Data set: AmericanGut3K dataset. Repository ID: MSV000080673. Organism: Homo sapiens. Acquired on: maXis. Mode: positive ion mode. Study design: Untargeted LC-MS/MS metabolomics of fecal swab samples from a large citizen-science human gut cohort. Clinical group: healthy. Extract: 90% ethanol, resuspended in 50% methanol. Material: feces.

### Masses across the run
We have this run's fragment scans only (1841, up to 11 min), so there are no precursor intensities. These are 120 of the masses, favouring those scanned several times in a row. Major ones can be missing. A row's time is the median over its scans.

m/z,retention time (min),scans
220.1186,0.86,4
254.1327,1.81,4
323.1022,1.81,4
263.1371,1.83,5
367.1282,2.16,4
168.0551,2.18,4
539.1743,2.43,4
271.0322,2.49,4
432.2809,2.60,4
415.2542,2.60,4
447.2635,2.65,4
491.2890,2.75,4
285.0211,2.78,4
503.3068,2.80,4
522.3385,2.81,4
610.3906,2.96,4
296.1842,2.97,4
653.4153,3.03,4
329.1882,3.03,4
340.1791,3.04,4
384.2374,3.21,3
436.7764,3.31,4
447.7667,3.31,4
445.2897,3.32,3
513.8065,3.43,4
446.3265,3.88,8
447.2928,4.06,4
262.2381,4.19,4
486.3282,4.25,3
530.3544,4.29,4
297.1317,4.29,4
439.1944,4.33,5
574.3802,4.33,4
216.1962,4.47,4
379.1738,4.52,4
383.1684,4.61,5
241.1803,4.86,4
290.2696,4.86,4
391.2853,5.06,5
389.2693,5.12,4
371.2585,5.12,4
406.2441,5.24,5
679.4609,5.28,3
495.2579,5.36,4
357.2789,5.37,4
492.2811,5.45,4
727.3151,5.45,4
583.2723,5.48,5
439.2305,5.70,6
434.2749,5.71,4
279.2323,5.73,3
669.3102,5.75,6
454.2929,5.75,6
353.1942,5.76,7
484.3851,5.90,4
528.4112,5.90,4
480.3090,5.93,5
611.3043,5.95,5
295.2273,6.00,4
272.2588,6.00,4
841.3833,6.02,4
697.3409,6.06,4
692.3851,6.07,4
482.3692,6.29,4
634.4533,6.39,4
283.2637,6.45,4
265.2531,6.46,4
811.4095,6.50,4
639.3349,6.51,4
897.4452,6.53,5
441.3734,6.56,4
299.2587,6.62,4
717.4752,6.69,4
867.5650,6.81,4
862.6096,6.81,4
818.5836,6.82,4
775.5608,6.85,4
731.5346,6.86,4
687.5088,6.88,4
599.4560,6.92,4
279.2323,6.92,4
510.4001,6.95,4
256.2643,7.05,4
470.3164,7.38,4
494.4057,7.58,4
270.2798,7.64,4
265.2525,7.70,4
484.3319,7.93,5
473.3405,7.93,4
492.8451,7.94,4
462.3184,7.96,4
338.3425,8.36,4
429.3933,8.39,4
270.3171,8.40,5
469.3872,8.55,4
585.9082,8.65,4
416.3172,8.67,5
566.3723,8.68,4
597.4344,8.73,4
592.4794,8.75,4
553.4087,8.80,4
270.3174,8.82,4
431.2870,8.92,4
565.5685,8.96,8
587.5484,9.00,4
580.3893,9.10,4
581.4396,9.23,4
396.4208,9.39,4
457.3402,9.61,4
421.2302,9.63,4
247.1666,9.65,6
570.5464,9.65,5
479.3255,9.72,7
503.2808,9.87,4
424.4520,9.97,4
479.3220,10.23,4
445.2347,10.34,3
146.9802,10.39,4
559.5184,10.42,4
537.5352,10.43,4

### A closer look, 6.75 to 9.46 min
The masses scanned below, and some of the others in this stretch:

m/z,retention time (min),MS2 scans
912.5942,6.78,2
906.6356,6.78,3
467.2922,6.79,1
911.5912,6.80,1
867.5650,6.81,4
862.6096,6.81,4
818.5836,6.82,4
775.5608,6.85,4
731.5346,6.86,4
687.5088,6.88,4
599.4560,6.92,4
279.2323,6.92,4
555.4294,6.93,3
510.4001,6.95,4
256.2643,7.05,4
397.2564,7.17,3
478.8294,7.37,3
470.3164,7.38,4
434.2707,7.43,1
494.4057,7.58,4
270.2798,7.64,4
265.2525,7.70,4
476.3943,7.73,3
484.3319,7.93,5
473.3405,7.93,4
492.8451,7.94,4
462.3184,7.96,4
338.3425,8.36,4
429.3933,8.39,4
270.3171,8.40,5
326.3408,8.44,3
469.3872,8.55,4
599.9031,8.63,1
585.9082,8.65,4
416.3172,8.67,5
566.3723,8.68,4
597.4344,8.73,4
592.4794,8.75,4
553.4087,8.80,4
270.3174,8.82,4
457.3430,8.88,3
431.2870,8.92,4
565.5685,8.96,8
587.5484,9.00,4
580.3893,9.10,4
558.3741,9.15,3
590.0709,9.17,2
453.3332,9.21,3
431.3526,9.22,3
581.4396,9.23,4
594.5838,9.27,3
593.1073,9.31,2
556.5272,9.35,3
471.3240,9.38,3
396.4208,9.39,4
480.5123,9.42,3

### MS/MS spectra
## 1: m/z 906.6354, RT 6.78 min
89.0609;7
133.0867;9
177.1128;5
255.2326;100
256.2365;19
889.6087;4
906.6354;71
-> Likely CCCCCCCCCCCCCC(=O)OCCOCCOCCOCCOCCOCCOCCOCCOCCOCCOCCOCCOCCOCCOCCO or a close isomer (C44H88O17, [M+NH4]+). Estimated probability 0.78. Likely class: Fatty Acyls.
Assigned peaks: 906.6354 = C44H92NO17+ precursor; 255.2326 = C16H31O2+; 177.1128 = C8H17O4+

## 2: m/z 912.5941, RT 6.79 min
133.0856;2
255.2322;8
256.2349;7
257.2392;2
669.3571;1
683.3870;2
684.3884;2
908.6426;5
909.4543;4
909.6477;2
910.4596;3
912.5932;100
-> Best ion formula, uncertain: C49H87NO12P+. This scan alone may not settle the call.

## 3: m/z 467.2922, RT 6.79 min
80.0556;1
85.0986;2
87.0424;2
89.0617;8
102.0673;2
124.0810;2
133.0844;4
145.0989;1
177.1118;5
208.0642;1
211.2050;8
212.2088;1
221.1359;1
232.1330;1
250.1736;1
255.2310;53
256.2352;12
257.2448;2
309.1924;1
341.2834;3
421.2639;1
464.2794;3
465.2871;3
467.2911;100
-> [M+Na]+ of C31H40O2; best candidate, uncertain: Menaquinone-4, CC(C)=CCCC(C)=CCCC(C)=CCCC(C)=CCC1=C(C)C(=O)c2ccccc2C1=O. This scan alone may not settle the call. Estimated probability 0.53.
Assigned peaks: 341.2834 = C24H37O+; 255.2310 = C16H31O2+; 211.2050 = C14H27O+
Ranked candidates for C31H40O2 [M+Na]+: Menaquinone-4, CC(C)=CCCC(C)=CCCC(C)=CCCC(C)=CCC1=C(C)C(=O)c2ccccc2C1=O 53%; not listed 47%

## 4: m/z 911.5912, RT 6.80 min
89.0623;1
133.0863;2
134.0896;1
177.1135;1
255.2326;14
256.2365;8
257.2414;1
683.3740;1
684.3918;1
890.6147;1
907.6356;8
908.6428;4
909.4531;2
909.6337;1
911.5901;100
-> Elutes with scan 1, and together they fit one molecule, C44H88O17, as [M+NH4]+ there and [M+Na]+ here. Likely CCCCCCCCCCCCCC(=O)OCCOCCOCCOCCOCCOCCOCCOCCOCCOCCOCCOCCOCCOCCOCCO or a close isomer (C44H88O17, [M+Na]+).

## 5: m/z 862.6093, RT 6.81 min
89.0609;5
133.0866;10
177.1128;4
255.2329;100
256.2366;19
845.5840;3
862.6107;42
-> Likely CCCCCCCCCCCCCC(=O)OCCOCCOCCOCCOCCOCCOCCOCCOCCOCCOCCOCCOCCOCCO or a close isomer (C42H84O16, [M+NH4]+). Estimated probability 0.78. Likely class: Fatty Acyls.
Assigned peaks: 862.6107 = C42H88NO16+ precursor; 255.2329 = C16H31O2+

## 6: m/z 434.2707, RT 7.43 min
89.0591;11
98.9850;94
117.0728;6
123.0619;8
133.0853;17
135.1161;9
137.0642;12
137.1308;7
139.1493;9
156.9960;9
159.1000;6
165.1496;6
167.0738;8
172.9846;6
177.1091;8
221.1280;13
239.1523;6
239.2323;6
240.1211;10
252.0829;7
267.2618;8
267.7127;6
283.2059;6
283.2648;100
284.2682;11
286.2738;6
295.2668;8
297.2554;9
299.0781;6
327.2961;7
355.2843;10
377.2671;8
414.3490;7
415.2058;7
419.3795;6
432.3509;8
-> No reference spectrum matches. No formula scored well. Small ions: 135.1161 C10H15+, 89.0591 C4H9O2+.

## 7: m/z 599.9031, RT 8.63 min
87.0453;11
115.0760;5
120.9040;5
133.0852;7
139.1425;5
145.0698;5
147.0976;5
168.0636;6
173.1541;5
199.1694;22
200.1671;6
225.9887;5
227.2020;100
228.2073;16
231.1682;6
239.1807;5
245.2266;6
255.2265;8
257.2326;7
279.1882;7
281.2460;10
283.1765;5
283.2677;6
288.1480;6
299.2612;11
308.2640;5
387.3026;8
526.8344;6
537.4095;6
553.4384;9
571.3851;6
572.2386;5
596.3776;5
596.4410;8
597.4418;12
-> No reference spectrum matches. No formula scored well. Small ions: 173.1541 C10H21O2+, 115.0760 C6H11O2+.

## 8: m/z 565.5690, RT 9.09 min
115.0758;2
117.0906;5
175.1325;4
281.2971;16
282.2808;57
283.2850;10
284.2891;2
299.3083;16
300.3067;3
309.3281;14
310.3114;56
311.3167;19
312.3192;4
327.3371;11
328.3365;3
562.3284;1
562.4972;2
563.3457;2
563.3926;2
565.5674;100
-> Ion formula C36H73N2O2+; adduct and structure open. This scan alone may not settle the call.

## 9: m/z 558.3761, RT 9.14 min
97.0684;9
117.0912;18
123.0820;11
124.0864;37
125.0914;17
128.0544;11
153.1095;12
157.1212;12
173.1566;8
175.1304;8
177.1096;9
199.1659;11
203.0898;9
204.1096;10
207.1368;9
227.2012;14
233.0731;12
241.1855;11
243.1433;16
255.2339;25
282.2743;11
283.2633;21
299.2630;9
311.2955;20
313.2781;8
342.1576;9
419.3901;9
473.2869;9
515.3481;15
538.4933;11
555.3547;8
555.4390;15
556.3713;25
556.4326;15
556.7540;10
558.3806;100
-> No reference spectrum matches. No formula scored well. Small ions: 124.0864 C6H10N3+, 117.0912 C6H13O2+.

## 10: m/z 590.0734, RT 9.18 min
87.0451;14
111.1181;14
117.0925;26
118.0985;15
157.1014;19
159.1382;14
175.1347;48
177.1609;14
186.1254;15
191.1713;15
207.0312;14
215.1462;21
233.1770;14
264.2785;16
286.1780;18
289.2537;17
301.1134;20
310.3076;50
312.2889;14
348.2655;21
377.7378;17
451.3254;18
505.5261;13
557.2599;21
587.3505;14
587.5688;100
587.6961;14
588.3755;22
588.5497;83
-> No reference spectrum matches. No formula scored well. Small ions: 159.1382 C9H19O2+, 157.1014 C12H13+.

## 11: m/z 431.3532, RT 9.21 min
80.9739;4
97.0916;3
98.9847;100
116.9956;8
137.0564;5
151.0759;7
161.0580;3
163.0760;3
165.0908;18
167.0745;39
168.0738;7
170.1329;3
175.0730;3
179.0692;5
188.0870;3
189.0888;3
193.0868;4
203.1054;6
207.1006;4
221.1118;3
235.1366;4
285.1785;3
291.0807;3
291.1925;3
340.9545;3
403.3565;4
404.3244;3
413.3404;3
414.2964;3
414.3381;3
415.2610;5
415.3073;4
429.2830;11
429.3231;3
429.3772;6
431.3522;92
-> Best ion formula, uncertain: C28H47O3+. This scan alone may not settle the call. Much of the strong signal is not assigned to this ion.

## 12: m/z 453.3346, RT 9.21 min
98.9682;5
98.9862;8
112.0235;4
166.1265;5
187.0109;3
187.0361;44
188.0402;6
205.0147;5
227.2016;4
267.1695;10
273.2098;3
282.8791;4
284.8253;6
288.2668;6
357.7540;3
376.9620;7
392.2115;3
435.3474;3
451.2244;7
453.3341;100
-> Best ion formula, uncertain: C30H45O3+. This scan alone may not settle the call.

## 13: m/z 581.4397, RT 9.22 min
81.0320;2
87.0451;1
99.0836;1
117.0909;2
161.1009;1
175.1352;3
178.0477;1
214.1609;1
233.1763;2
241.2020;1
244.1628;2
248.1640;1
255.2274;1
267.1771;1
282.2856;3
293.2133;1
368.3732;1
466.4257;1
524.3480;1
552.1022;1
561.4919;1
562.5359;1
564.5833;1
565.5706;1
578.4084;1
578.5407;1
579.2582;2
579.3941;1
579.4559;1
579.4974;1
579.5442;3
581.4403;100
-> Best ion formula, uncertain: C32H62NaO7+. This scan alone may not settle the call.

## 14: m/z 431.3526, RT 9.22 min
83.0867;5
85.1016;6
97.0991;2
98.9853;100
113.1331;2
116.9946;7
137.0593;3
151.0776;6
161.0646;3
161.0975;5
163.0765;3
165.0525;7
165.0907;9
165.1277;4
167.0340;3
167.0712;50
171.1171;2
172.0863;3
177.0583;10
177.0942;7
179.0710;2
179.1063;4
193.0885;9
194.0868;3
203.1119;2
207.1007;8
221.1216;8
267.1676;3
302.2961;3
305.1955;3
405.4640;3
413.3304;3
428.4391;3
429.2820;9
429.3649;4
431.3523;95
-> Ion formula C28H47O3+; adduct and structure open. This scan alone may not settle the call.

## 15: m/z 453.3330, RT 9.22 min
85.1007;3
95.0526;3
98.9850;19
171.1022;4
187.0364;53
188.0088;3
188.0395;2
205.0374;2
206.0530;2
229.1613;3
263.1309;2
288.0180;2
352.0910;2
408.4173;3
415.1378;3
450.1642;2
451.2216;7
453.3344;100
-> Best ion formula, uncertain: C30H45O3+. This scan alone may not settle the call.

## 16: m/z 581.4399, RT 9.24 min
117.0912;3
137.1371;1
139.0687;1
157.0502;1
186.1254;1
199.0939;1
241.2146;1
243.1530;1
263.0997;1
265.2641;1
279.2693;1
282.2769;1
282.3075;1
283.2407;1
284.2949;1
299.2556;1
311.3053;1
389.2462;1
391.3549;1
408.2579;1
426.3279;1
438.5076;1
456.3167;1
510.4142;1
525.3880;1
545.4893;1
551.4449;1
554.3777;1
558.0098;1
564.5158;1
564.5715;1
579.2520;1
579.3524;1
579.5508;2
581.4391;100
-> Best ion formula, uncertain: C32H62NaO7+. This scan alone may not settle the call.

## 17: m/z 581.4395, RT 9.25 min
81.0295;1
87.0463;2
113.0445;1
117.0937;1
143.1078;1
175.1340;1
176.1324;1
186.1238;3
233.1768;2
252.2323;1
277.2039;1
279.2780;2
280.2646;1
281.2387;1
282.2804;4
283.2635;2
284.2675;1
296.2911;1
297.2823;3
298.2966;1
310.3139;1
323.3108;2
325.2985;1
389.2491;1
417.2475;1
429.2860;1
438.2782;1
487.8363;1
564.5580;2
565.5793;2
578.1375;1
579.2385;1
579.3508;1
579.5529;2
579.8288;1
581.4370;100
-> Best ion formula, uncertain: C32H62NaO7+. This scan alone may not settle the call.

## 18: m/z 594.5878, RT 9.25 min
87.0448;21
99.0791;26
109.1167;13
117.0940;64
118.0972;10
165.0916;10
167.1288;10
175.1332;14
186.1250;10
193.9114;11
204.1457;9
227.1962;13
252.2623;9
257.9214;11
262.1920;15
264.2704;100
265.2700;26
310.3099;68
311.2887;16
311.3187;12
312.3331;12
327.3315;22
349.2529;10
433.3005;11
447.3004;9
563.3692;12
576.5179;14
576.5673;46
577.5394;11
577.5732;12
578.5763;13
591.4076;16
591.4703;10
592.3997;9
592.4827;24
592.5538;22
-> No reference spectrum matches. No formula scored well. Small ions: 165.0916 C10H13O2+, 87.0448 C4H7O2+.

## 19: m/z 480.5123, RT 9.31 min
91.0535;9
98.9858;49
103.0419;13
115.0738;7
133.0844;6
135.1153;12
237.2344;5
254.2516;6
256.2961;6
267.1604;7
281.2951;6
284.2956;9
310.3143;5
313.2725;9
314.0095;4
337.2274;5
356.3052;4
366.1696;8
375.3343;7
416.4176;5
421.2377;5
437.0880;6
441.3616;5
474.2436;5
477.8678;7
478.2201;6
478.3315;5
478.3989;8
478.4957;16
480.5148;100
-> Best ion formula, uncertain: C32H66NO+. This scan alone may not settle the call.

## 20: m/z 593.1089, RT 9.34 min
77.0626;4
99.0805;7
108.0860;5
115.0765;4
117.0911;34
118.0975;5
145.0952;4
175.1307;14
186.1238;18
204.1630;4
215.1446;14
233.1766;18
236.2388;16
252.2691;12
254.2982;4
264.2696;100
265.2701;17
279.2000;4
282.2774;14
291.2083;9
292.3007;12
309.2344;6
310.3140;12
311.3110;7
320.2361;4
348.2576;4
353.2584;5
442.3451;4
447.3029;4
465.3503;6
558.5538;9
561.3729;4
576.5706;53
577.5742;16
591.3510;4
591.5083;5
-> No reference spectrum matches. No formula scored well. Small ions: 118.0975 C4H12N3O+, 117.0911 C6H13O2+, 99.0805 C6H11O+.

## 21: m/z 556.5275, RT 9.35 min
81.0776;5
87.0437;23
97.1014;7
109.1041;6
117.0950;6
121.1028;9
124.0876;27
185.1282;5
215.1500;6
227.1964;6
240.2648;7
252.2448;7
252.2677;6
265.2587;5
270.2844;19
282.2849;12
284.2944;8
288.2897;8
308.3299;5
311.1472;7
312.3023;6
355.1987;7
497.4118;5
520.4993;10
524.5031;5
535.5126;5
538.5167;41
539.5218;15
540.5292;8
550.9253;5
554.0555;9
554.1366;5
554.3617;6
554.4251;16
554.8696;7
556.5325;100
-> Ion formula C34H70NO4+; adduct and structure open. This scan alone may not settle the call.

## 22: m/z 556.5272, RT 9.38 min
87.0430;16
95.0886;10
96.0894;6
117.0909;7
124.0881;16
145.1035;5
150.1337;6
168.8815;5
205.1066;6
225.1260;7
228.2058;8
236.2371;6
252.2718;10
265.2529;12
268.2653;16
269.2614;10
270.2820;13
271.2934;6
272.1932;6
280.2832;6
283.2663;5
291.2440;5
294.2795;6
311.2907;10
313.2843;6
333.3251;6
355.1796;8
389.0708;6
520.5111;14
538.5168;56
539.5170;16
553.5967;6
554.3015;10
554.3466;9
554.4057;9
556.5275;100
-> Ion formula C34H70NO4+; adduct and structure open. This scan alone may not settle the call.

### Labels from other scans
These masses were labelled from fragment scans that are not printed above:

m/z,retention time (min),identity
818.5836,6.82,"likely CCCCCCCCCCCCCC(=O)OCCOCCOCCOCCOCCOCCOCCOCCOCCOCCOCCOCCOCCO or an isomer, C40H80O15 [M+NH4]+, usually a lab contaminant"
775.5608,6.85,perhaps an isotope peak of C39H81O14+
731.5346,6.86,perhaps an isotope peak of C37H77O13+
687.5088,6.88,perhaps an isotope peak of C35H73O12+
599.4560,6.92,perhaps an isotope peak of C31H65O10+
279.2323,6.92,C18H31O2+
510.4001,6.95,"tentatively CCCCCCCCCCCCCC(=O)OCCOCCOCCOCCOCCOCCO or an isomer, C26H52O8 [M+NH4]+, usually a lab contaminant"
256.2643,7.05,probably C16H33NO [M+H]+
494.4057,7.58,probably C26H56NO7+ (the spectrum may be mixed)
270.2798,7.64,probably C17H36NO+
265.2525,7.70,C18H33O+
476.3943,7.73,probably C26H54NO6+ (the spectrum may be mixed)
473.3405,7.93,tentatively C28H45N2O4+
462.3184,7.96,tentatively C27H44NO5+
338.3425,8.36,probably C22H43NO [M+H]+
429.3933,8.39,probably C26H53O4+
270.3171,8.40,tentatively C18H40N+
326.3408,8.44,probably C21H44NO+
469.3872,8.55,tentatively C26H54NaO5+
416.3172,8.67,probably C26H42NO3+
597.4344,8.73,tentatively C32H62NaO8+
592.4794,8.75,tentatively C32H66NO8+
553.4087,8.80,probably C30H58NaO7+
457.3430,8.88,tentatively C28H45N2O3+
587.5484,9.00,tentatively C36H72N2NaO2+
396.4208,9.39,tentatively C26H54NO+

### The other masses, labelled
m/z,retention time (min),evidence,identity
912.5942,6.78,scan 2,tentatively C49H87NO12P+
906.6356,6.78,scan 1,"likely CCCCCCCCCCCCCC(=O)OCCOCCOCCOCCOCCOCCOCCOCCOCCOCCOCCOCCOCCOCCOCCO or an isomer, C44H88O17 [M+NH4]+, usually a lab contaminant"
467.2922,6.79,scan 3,"tentatively Menaquinone-4, C31H40O2 [M+Na]+"
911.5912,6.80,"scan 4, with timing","probably [M+Na]+ of the molecule that gives 906.6356 (C44H88O17), usually a lab contaminant"
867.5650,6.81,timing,"probably [M+Na]+ of the molecule that gives 862.6096 (C42H84O16), usually a lab contaminant"
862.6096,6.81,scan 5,"likely CCCCCCCCCCCCCC(=O)OCCOCCOCCOCCOCCOCCOCCOCCOCCOCCOCCOCCOCCOCCO or an isomer, C42H84O16 [M+NH4]+, usually a lab contaminant"
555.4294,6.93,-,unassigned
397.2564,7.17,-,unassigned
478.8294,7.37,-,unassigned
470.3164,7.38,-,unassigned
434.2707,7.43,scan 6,unassigned
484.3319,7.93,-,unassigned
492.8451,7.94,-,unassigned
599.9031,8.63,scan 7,unassigned
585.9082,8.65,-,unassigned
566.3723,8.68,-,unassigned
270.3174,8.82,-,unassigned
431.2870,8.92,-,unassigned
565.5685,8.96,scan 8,probably C36H73N2O2+
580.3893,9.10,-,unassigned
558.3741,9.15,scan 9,unassigned
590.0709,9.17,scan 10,unassigned
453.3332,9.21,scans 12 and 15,tentatively C30H45O3+
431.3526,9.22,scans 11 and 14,tentatively C28H47O3+ (the spectrum may be mixed)
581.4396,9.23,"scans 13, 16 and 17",tentatively C32H62NaO7+
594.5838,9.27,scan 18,unassigned
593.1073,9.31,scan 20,unassigned
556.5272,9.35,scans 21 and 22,probably C34H70NO4+
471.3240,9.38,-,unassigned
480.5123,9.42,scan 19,tentatively C32H66NO+

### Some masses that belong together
- At 6.78 min, 2 masses probably come from one molecule, likely CCCCCCCCCCCCCC(=O)OCCOCCOCCOCCOCCOCCOCCOCCOCCOCCOCCOCCOCCOCCOCCO or an isomer (C44H88O17), usually a lab contaminant: 906.6356 [M+NH4]+ and 911.5912 [M+Na]+.
- At 6.81 min, 2 masses probably come from one molecule, likely CCCCCCCCCCCCCC(=O)OCCOCCOCCOCCOCCOCCOCCOCCOCCOCCOCCOCCOCCOCCO or an isomer (C42H84O16), usually a lab contaminant: 862.6096 [M+NH4]+ and 867.5650 [M+Na]+.